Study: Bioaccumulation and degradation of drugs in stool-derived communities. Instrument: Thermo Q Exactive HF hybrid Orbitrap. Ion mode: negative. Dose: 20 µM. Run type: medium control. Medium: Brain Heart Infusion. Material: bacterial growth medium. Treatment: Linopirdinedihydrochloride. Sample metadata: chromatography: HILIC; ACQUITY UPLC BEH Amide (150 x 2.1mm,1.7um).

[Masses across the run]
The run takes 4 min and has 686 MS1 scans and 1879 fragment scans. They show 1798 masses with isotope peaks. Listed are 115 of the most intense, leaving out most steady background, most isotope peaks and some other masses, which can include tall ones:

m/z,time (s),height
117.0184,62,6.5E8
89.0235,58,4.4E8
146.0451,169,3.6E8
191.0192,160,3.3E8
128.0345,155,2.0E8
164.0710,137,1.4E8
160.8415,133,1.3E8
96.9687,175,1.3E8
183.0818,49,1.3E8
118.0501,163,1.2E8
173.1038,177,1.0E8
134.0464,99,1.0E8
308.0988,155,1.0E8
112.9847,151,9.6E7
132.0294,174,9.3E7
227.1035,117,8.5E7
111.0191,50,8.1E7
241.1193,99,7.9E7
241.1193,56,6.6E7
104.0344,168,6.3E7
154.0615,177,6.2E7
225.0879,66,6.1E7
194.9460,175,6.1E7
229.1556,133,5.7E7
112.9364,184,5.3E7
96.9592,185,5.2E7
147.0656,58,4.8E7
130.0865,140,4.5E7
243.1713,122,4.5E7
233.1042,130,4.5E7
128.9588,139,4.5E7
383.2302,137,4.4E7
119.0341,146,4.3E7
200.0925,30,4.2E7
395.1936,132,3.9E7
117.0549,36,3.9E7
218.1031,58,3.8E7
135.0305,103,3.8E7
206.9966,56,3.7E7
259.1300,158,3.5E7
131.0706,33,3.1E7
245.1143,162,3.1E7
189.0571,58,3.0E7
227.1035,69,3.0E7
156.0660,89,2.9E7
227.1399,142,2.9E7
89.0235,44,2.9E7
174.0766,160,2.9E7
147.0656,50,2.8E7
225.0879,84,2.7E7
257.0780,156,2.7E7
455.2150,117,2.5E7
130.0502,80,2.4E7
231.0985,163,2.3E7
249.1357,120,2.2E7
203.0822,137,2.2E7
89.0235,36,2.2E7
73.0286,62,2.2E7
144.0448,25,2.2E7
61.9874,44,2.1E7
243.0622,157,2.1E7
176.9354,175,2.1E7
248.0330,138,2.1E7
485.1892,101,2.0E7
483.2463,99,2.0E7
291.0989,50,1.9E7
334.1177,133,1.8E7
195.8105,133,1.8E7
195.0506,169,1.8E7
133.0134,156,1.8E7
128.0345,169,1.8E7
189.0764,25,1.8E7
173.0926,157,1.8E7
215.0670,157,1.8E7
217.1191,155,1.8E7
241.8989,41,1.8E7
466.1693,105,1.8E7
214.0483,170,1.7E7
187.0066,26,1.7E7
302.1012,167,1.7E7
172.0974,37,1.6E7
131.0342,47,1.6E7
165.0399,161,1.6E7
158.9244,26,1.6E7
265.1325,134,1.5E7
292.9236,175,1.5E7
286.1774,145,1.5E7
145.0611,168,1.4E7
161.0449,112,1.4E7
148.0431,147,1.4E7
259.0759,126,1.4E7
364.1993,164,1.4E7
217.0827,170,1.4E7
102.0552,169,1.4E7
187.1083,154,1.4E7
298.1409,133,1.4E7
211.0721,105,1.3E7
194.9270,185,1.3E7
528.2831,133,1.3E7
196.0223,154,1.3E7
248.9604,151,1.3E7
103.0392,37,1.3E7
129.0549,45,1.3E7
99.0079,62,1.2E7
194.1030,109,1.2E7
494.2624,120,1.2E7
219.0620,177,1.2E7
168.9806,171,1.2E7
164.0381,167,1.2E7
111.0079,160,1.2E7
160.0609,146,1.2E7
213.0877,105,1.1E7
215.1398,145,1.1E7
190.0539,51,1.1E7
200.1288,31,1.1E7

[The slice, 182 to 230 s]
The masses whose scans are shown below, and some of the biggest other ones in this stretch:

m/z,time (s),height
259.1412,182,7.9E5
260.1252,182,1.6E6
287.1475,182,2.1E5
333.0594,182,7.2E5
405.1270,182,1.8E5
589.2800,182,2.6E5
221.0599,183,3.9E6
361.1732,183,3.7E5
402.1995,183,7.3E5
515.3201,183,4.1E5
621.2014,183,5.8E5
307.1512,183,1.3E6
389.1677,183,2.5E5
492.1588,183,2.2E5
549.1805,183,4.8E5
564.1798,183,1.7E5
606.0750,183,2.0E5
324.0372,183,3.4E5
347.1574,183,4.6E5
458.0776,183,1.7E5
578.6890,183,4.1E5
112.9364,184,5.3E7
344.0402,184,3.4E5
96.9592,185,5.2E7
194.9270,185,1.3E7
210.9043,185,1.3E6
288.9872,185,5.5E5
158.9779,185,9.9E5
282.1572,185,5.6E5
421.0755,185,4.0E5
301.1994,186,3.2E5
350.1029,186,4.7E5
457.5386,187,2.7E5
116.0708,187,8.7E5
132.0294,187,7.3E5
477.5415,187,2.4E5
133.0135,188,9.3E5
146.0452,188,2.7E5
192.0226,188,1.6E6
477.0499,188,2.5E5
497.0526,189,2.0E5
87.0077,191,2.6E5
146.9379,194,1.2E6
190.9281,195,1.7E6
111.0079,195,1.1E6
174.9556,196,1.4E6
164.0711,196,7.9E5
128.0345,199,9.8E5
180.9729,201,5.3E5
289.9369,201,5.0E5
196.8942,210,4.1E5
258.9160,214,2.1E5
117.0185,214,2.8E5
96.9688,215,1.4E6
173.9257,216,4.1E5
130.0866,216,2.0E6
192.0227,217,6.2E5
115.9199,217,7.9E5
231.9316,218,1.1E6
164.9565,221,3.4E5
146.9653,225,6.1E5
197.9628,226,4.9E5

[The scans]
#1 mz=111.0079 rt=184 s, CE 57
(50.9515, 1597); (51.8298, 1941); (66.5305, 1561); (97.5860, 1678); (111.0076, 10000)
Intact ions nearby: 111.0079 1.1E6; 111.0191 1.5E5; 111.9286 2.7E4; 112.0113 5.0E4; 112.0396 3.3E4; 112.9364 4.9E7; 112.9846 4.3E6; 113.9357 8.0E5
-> Ion formula C5H3O3-; adduct and structure open. A better scan would help confirm this.

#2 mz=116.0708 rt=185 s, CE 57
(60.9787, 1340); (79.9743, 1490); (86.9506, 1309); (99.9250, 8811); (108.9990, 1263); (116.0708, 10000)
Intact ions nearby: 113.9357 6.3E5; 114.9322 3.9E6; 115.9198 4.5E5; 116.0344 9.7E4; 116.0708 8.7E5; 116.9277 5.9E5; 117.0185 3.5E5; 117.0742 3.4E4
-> Tentative composition C5H10NO2-.

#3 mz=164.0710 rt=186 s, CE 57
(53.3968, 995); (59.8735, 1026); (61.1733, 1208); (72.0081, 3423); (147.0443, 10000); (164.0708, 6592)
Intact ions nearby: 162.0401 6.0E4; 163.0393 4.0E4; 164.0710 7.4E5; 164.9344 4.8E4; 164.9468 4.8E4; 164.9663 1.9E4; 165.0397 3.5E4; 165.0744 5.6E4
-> [M-H]- of C9H11NO2: Phenylalanine, NC(Cc1ccccc1)C(=O)O. Confidence 0.97. Class: Carboxylic acids and derivatives.
Candidates for C9H11NO2 [M-H]-, with the chance of each:
Phenylalanine, NC(Cc1ccccc1)C(=O)O (0.97)
other (0.03)
Peaks:
164.0708 = C9H10NO2- precursor
147.0443 = C9H7O2- (NH3 lost)
72.0081 = C2H2NO2- (C7H8 lost)

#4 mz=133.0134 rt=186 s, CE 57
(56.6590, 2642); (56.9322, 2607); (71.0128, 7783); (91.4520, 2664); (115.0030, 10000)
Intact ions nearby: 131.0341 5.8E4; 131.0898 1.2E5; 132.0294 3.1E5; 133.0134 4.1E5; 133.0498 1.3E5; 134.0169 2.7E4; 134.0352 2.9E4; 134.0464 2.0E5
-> Ion formula C4H5O5-; adduct and structure open. Confidence 0.95.
Peaks:
115.0030 = C4H3O4- (H2O lost)
71.0128 = C3H3O2- (CH2O3 lost)

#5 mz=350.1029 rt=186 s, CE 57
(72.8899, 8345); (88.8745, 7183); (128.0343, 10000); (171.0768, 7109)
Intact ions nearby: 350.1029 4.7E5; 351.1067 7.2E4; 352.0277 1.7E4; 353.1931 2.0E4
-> Tentative composition C20H16NO5-. A better scan would help confirm this. Some main peaks are unassigned, so the spectrum may be mixed.

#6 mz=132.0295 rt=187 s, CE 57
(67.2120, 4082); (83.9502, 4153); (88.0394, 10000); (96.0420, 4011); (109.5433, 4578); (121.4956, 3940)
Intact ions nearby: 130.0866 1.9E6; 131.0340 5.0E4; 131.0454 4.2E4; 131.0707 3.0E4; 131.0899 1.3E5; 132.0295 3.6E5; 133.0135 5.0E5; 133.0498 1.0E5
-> Ion C4H6NO4-, likely [M-H]- of C4H7NO4; structure open. Some main peaks are unassigned, so the spectrum may be mixed.

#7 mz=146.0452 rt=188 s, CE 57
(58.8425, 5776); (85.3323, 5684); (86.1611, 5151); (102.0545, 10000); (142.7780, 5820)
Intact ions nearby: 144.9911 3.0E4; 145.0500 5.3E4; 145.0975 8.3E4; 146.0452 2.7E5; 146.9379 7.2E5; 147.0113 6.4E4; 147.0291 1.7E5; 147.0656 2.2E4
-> Ion formula C5H8NO4-; adduct and structure open. A better scan would help confirm this. Some main peaks are unassigned, so the spectrum may be mixed.

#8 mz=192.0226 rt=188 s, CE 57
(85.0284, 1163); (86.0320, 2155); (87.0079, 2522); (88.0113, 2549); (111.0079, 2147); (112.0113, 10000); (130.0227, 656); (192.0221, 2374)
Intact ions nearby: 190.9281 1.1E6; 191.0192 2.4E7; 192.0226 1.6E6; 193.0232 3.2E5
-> Ion formula C6H7O7-; adduct and structure open. The selected precursor is its M+1 isotope peak.

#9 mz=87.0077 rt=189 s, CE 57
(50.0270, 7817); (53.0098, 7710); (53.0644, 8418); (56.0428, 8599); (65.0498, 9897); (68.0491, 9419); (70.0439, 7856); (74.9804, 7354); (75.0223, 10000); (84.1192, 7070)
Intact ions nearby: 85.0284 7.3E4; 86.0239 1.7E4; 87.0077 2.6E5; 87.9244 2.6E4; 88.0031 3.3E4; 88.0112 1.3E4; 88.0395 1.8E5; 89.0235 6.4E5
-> Tentative composition C3H3O3-. Another ion of the same compound would help confirm this. Some main peaks are unassigned, so the spectrum may be mixed.

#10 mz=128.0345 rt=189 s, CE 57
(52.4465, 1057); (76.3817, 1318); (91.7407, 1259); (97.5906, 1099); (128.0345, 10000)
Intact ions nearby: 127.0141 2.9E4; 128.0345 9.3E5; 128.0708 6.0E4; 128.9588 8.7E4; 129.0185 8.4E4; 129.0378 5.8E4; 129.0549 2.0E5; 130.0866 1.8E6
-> Tentative composition C5H6NO3-. A better scan would help confirm this.

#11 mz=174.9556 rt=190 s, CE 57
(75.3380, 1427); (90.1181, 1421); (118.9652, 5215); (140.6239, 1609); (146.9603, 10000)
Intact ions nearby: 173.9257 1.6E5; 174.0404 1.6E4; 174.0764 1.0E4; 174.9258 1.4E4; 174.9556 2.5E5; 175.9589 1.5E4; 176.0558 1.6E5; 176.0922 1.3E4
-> Tentative composition CH5O6P2-. Confidence 0.52.
Candidates for CH6O6P2 [M-H]-, with the chance of each:
Medronic acid, O=P(O)(O)CP(=O)(O)O (0.41)
other (0.59)
Peaks:
146.9603 = H5O5P2- (CO lost)

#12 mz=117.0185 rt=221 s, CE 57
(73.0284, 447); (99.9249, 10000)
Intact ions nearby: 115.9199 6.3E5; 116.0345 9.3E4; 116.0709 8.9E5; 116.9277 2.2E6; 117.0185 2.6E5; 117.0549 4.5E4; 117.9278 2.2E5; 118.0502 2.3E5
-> Ion formula C4H5O4-; adduct and structure open. The spectrum may be mixed.

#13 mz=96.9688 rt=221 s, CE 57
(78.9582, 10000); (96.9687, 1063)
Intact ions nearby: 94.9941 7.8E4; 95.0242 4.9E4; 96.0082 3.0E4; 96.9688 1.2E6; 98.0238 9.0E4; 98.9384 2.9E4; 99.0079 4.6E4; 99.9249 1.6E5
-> Tentative composition CH2ClO3-. A better scan would help confirm this. Confidence 0.79.
Peaks:
96.9687 = CH2ClO3- precursor
78.9582 = CClO2- (H2O lost)

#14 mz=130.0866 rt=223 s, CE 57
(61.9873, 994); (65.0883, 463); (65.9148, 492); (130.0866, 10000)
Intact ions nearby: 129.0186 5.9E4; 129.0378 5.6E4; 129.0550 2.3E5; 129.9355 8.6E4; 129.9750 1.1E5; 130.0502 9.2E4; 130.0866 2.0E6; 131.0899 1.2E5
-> Tentative composition C6H12NO2-.

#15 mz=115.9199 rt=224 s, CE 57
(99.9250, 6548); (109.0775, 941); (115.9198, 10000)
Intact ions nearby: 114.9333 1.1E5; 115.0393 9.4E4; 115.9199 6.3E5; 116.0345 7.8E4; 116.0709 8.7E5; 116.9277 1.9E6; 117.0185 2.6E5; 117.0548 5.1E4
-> Reads as inorganic or metal-containing ion. Confidence 0.80. The spectrum may be mixed.

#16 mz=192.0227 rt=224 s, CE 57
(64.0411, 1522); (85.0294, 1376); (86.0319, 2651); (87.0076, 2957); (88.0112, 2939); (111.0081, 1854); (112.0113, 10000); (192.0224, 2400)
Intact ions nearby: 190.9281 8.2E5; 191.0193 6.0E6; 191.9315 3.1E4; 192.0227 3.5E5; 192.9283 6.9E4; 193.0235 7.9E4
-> Ion formula C6H7O7-; adduct and structure open. The selected precursor is its M+1 isotope peak.

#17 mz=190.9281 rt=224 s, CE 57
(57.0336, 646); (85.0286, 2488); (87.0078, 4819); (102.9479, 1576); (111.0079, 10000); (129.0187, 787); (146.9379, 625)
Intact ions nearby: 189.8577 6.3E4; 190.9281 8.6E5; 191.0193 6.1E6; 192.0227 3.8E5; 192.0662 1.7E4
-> Reads as inorganic or metal-containing ion. A better scan would help confirm this. Confidence 0.78. The spectrum may be mixed.

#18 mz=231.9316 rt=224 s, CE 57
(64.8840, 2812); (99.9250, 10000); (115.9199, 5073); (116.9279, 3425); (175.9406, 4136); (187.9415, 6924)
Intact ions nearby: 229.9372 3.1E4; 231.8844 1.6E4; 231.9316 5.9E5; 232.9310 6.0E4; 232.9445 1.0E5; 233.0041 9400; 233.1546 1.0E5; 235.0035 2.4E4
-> Reads as inorganic or metal-containing ion. Confidence 0.80.

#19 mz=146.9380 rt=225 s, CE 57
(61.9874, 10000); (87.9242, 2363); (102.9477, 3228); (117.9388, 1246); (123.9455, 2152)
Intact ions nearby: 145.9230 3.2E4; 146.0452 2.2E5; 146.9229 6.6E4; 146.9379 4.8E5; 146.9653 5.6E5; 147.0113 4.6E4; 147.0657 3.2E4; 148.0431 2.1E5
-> Reads as inorganic or metal-containing ion. Confidence 0.80. The spectrum may be mixed.

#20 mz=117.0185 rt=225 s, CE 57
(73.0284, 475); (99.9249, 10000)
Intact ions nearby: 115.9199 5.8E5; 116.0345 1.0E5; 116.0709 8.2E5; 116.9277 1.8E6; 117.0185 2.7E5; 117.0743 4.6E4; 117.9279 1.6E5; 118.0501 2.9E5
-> Ion formula C4H5O4-; adduct and structure open. The spectrum may be mixed.

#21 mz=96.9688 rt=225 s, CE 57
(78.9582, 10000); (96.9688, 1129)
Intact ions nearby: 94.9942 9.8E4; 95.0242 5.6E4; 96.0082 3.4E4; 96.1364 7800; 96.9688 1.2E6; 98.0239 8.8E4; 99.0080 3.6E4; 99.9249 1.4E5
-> Tentative composition CH2ClO3-. A better scan would help confirm this. Confidence 0.79.
Peaks:
96.9688 = CH2ClO3- precursor
78.9582 = CClO2- (H2O lost)

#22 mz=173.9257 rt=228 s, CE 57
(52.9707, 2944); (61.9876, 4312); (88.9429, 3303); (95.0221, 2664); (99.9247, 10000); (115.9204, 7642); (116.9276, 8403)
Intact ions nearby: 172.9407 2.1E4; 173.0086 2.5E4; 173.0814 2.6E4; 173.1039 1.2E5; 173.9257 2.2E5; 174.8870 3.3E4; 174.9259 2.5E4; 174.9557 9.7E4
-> Reads as metal adduct ion. Confidence 0.86.

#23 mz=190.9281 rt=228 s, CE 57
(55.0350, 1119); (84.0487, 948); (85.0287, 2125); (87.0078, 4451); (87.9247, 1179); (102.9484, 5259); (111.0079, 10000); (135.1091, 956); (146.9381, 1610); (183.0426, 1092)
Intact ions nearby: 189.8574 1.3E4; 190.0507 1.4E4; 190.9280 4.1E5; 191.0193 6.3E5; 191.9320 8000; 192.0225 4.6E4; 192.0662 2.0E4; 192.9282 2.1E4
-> Reads as inorganic or metal-containing ion. Confidence 0.80. The spectrum may be mixed.

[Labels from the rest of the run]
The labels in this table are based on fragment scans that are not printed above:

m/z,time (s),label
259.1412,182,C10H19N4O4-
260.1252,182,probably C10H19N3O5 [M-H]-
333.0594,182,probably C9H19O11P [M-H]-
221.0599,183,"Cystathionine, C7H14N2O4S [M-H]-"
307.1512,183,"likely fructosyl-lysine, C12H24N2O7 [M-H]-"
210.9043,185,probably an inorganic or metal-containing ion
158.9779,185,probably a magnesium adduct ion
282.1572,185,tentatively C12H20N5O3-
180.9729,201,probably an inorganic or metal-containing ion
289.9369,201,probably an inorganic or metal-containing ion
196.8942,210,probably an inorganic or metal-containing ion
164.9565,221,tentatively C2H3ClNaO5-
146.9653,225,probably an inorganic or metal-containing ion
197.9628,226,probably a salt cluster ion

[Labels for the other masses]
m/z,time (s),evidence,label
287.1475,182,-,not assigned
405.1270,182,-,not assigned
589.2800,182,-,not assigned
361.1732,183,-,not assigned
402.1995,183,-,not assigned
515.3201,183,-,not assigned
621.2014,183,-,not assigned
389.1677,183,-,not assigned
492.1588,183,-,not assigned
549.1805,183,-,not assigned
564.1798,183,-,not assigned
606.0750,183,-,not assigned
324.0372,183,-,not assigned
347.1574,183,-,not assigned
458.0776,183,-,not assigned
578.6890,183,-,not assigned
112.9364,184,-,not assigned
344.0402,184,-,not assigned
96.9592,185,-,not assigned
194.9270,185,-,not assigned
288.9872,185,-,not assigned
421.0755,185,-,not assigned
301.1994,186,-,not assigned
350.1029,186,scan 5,tentatively C20H16NO5- (the spectrum may be mixed)
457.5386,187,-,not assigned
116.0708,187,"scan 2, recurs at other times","tentatively C5H10NO2- (perhaps background, or a peak's tail)"
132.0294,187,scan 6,probably C4H7NO4 [M-H]- (the spectrum may be mixed)
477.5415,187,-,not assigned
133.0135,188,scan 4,C4H5O5-
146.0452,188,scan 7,probably C5H8NO4- (the spectrum may be mixed)
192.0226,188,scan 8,perhaps an isotope peak of C6H7O7-
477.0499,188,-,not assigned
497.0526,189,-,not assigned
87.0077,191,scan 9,tentatively C3H3O3- (the spectrum may be mixed)
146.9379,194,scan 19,probably an inorganic or metal-containing ion
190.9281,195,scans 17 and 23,probably an inorganic or metal-containing ion
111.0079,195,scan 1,probably C5H3O3-
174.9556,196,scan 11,tentatively CH5O6P2-
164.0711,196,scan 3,"Phenylalanine, C9H11NO2 [M-H]-"
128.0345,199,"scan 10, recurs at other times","tentatively C5H6NO3- (perhaps background, or a peak's tail)"
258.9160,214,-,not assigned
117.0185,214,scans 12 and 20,probably C4H5O4- (the spectrum may be mixed)
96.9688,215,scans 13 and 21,tentatively CH2ClO3-
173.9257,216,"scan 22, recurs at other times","probably a metal adduct ion (perhaps background, or a peak's tail)"
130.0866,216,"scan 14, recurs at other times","tentatively C6H12NO2- (perhaps background, or a peak's tail)"
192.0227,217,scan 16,perhaps an isotope peak of C6H7O7-
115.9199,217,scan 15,probably an inorganic or metal-containing ion
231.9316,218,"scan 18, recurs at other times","probably an inorganic or metal-containing ion (perhaps background, or a peak's tail)"